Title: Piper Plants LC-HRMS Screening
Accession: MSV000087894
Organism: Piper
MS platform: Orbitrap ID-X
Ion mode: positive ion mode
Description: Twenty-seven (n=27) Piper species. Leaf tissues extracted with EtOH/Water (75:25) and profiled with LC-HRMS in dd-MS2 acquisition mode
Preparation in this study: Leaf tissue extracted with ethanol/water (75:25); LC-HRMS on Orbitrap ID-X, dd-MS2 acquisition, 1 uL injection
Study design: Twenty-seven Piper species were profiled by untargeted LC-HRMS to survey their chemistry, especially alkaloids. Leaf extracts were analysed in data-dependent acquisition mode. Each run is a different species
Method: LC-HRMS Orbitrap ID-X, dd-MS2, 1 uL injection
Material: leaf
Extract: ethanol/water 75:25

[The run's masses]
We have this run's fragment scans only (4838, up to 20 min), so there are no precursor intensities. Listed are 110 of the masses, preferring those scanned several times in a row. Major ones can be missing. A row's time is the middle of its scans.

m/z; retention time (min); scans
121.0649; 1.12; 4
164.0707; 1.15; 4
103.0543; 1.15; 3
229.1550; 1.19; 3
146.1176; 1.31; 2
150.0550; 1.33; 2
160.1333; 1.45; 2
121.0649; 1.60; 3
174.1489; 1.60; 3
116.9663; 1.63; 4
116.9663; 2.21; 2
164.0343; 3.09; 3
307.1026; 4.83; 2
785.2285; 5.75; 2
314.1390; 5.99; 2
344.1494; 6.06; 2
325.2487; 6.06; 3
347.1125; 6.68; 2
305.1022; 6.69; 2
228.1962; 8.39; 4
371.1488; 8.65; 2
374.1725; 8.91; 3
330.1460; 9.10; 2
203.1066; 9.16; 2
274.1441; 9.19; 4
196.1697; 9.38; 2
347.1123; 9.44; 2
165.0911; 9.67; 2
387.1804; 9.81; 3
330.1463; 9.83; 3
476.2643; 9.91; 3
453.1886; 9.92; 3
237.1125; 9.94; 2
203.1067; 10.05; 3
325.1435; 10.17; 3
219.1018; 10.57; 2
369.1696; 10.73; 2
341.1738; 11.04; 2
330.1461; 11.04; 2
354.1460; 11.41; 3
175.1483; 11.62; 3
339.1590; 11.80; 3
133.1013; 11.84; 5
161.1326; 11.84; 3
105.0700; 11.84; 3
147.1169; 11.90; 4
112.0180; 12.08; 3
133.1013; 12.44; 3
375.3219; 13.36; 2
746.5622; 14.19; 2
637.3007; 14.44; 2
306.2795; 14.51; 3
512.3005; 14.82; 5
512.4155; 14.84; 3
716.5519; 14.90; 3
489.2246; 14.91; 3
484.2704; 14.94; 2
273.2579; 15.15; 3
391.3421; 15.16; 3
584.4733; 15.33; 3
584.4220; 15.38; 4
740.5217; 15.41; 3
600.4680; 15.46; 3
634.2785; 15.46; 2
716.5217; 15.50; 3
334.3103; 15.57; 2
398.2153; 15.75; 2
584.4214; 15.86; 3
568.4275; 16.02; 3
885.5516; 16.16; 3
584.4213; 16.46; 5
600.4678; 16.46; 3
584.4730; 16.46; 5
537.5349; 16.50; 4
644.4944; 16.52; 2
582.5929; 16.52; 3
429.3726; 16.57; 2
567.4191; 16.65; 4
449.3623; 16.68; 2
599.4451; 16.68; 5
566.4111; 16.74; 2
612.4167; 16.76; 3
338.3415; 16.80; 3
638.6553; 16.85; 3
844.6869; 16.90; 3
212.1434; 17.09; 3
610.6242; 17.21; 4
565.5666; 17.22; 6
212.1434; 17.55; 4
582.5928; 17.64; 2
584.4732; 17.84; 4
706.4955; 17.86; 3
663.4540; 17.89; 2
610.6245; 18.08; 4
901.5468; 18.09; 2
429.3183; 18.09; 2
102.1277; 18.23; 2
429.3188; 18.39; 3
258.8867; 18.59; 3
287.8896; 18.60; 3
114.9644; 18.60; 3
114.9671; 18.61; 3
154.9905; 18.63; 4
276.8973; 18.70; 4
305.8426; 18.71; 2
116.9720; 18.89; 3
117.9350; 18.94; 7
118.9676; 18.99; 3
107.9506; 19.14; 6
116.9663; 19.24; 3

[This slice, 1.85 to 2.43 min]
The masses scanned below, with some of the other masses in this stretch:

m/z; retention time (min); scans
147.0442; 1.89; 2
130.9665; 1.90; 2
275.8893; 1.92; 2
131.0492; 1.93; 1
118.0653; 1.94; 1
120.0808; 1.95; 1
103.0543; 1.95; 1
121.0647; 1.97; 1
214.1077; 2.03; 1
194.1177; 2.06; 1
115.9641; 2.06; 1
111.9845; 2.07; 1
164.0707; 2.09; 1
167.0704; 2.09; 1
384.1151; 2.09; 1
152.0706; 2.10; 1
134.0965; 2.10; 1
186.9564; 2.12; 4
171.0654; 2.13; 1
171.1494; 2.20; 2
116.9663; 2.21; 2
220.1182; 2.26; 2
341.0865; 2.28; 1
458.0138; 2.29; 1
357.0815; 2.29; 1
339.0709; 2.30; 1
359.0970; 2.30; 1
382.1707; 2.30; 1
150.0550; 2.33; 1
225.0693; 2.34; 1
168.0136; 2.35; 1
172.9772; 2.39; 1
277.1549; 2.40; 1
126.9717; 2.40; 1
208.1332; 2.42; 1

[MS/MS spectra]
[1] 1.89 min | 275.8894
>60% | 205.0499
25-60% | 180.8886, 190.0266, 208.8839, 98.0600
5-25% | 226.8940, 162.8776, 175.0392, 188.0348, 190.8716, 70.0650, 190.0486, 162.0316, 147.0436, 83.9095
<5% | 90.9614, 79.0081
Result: By mass alone: 70.0650 C4H8N+.

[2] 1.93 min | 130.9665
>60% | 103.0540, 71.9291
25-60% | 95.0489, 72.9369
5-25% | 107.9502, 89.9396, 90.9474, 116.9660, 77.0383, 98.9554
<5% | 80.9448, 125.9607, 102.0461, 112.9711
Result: Reads as inorganic or metal-containing ion. This scan alone may not settle the call.

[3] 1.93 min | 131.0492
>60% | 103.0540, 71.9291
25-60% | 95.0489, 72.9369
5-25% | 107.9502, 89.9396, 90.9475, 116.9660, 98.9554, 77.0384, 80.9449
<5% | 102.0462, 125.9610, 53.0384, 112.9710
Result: The ion is C9H7O+. Much of the strong signal is not assigned to this ion.

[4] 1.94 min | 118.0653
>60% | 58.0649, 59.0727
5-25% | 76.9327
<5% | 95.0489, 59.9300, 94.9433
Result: The ion is C8H8N+.

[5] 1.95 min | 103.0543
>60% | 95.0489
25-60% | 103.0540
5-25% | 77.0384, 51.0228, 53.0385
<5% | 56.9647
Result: The ion is C8H7+. Much of the strong signal is not assigned to this ion.

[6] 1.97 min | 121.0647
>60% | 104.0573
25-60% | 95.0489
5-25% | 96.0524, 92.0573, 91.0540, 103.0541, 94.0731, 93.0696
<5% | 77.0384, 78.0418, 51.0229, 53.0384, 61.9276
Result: The ion is C8H9O+. Much of the strong signal is not assigned to this ion.

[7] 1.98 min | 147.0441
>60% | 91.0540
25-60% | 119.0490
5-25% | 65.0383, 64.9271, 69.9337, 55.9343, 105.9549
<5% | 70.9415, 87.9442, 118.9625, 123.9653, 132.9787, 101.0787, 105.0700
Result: The ion is C9H7O2+. This scan alone may not settle the call.
Annotated peaks: 65.0383 = C5H5+ loss of C4H2O2; 91.0540 = C7H7+ loss of C2O2; 119.0490 = C8H7O+ loss of CO

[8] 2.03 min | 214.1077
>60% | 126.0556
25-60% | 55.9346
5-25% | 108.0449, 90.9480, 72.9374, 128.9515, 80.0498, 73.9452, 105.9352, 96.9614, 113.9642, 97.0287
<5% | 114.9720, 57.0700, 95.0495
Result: The ion is C10H16NO4+. This scan alone may not settle the call.
Annotated peaks: 80.0498 = C5H6N+ loss of C5H10O4; 97.0287 = C5H5O2+ loss of C5H11NO2; 108.0449 = C6H6NO+ loss of C4H10O3; 126.0556 = C6H8NO2+ loss of C4H8O2

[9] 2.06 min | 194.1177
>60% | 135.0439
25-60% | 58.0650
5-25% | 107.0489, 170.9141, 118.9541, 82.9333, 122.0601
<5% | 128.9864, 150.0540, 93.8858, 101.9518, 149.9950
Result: [M]+ of C11H16NO2; a weak lead is (4-carboxyphenyl)methyl-trimethylazanium, C[N+](C)(C)Cc1ccc(C(=O)O)cc1 or something close to it.
Annotated peaks: 58.0650 = C3H8N+ loss of C8H8O2; 107.0489 = C7H7O+ loss of C4H9NO; 122.0601 = C7H8NO+ loss of C4H8O; 135.0439 = C8H7O2+ loss of C3H9N; 150.0540 = C8H8NO2+ loss of C3H8
Chance of each structure for C11H16NO2 [M]+: (4-carboxyphenyl)methyl-trimethylazanium, C[N+](C)(C)Cc1ccc(C(=O)O)cc1 0.34; (3-carboxyphenyl)methyl-trimethylazanium, C[N+](C)(C)Cc1cccc(C(=O)O)c1 0.06; something else 0.60

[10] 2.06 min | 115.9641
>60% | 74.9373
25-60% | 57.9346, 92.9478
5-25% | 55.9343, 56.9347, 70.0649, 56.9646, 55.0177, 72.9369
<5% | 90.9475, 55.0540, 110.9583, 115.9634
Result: Probably not a sample metabolite as such: nickel adduct ion, NiC2H4NO+.

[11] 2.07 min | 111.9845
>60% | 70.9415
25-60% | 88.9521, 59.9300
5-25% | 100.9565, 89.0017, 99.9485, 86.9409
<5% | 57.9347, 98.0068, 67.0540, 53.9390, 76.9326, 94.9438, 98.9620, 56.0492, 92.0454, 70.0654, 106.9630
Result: Reads as inorganic or metal-containing ion.

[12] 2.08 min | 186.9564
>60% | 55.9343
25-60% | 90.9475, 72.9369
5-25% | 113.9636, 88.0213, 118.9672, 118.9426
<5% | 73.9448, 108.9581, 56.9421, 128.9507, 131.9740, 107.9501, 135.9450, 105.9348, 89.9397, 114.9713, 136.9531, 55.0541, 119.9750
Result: Reads as inorganic or metal-containing ion.

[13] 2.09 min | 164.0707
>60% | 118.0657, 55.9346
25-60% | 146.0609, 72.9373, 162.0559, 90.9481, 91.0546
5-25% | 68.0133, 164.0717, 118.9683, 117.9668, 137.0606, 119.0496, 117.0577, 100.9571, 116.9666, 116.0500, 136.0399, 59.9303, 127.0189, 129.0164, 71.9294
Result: The ion is C9H10NO2+. This ion alone may not settle the call.

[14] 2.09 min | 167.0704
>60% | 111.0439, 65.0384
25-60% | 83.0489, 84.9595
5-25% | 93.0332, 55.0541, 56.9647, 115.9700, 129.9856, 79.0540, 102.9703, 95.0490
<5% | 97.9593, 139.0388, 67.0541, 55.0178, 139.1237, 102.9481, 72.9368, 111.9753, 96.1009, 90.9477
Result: Ion C9H11O3+, likely [M+H]+ of C9H10O3; structure open.
Annotated peaks: 55.0541 = C4H7+ loss of C5H4O3; 65.0384 = C5H5+ loss of C4H6O3; 79.0540 = C6H7+ loss of C3H4O3; 83.0489 = C5H7O+ loss of C4H4O2; 93.0332 = C6H5O+ loss of C3H6O2; 95.0490 = C6H7O+ loss of C3H4O2; 111.0439 = C6H7O2+ loss of C3H4O; 139.0388 = C7H7O3+ loss of C2H4
Chance of each structure for C9H10O3 [M+H]+: 3-Ethoxy-4-hydroxybenzaldehyde, CCOc1cc(C=O)ccc1O 0.11; something else 0.89

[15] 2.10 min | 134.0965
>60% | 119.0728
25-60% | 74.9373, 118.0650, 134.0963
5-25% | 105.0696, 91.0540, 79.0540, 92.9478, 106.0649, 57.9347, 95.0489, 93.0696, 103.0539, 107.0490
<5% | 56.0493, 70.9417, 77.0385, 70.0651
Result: Likely Halostachine, CNCC(O)c1ccccc1 (C9H13NO, [M+H-H2O]+).
Annotated peaks: 79.0540 = C6H7+ (piece *c1ccccc1); 91.0540 = C7H7+ benzyl/tropylium; 93.0696 = C7H9+ loss of C2H3N; 103.0539 = C8H7+ loss of CH5N; 105.0696 = C8H9+ loss of CH3N; 106.0649 = C7H8N+ loss of C2H4; 118.0650 = C8H8N+ loss of CH4; 119.0728 = C8H9N+•; 134.0963 = C9H12N+ precursor
Chance of each structure for C9H13NO [M+H-H2O]+: Halostachine, CNCC(O)c1ccccc1 0.77; something else 0.23

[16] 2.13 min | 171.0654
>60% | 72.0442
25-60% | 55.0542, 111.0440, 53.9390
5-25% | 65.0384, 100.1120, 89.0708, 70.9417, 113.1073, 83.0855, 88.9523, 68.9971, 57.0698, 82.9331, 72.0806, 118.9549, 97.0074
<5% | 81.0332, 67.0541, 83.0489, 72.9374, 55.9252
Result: Tentative composition C8H11O4+. Much of the strong signal is not assigned to this ion.

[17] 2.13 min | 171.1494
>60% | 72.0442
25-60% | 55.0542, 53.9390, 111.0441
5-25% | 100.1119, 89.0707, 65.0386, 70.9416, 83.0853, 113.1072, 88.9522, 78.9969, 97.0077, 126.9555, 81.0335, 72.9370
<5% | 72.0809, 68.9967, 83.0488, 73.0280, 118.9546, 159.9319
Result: Ion C9H19N2O+, likely [M+H]+ of C9H18N2O; structure open.
Annotated peaks: 55.0542 = C4H7+ loss of C5H12N2O; 65.0386 = C5H5+; 72.0442 = C3H6NO+ loss of C6H13N; 72.0809 = C4H10N+ loss of C5H9NO; 81.0335 = C5H5O+; 83.0488 = C5H7O+ loss of C4H12N2; 83.0853 = C6H11+ loss of C3H8N2O; 89.0707 = C3H9N2O+ loss of C6H10; 100.1119 = C6H14N+ loss of C3H5NO; 113.1072 = C6H13N2+ loss of C3H6O
Chance of each structure for C9H18N2O [M+H]+: 3-Cyclohexyl-1,1-dimethylurea, CN(C)C(=O)NC1CCCCC1 0.34; something else 0.66

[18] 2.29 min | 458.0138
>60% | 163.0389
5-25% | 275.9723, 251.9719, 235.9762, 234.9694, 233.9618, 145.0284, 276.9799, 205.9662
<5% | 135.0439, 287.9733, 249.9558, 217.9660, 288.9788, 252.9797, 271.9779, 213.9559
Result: Reads as inorganic or metal-containing ion.

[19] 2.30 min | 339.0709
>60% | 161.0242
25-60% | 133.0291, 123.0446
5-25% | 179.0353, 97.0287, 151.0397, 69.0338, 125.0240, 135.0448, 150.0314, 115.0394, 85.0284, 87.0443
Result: The ion is C15H15O9+. This ion alone may not settle the call.
Annotated peaks: 69.0338 = C4H5O+; 85.0284 = C4H5O2+; 87.0443 = C4H7O2+; 97.0287 = C5H5O2+; 115.0394 = C5H7O3+; 123.0446 = C7H7O2+; 125.0240 = C6H5O3+; 133.0291 = C8H5O2+; 150.0314 = C8H6O3+•; 151.0397 = C8H7O3+ loss of C7H8O6

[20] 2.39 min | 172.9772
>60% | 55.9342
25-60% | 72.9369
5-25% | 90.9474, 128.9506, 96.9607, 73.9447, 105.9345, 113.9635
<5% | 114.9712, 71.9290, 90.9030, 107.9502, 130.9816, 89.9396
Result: Reads as inorganic or metal-containing ion.

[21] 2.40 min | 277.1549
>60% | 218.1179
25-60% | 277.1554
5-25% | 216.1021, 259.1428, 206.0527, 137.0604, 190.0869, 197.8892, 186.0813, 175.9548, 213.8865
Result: Tentative composition C15H21N2O3+.
Annotated peaks: 137.0604 = C8H9O2+ loss of C7H12N2O; 190.0869 = C11H12NO2+ loss of C4H9NO; 216.1021 = C13H14NO2+ loss of C2H7NO; 218.1179 = C13H16NO2+ loss of C2H5NO; 259.1428 = C15H19N2O2+ loss of H2O; 277.1554 = C15H21N2O3+ precursor

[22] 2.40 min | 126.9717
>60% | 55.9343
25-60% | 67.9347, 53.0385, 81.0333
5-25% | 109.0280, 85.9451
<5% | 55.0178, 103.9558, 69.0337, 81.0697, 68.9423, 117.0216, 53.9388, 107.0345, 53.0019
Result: Probably not a sample metabolite as such: iron adduct ion, FeC3H5NO+.

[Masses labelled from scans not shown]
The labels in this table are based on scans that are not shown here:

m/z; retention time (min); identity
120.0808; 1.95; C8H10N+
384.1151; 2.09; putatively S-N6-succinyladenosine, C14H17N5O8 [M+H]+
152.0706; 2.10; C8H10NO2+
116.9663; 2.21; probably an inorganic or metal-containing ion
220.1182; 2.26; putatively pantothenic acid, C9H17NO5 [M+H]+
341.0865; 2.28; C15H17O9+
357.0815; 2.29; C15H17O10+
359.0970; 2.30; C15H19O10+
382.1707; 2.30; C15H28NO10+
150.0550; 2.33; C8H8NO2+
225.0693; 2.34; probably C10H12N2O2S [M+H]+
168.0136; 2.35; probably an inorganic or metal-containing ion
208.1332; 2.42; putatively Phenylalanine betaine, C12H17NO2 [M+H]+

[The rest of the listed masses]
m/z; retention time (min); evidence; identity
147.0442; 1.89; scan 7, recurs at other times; probably C9H7O2+ (perhaps background, or a peak's tail)
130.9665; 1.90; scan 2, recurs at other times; probably an inorganic or metal-containing ion (perhaps background, or a peak's tail)
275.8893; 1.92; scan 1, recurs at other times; not assigned (perhaps background, or a peak's tail)
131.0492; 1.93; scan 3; probably C9H7O+ (the spectrum may be mixed)
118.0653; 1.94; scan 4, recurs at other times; probably C8H8N+ (perhaps background, or a peak's tail)
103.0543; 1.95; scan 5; probably C8H7+ (the spectrum may be mixed)
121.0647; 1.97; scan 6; probably C8H9O+ (the spectrum may be mixed)
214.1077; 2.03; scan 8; probably C10H16NO4+
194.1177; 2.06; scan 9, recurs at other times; tentatively (4-carboxyphenyl)methyl-trimethylazanium or an isomer, C11H16NO2 [M]+, usually a lab contaminant (perhaps background, or a peak's tail)
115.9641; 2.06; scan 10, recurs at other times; probably a nickel adduct ion (perhaps background, or a peak's tail)
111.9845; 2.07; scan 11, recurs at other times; probably an inorganic or metal-containing ion (perhaps background, or a peak's tail)
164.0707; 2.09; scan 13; probably C9H10NO2+
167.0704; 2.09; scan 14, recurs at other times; probably C9H10O3 [M+H]+ (perhaps background, or a peak's tail)
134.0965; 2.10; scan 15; likely Halostachine, C9H13NO [M+H-H2O]+
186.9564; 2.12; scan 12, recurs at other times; probably an inorganic or metal-containing ion (perhaps background, or a peak's tail)
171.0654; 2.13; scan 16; tentatively C8H11O4+ (the spectrum may be mixed)
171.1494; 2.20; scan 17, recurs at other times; probably C9H18N2O [M+H]+ (perhaps background, or a peak's tail)
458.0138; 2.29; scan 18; probably an inorganic or metal-containing ion
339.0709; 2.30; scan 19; probably C15H15O9+
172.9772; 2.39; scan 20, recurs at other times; probably an inorganic or metal-containing ion (perhaps background, or a peak's tail)
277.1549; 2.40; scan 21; tentatively C15H21N2O3+
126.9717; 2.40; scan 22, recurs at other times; probably an iron adduct ion (perhaps background, or a peak's tail)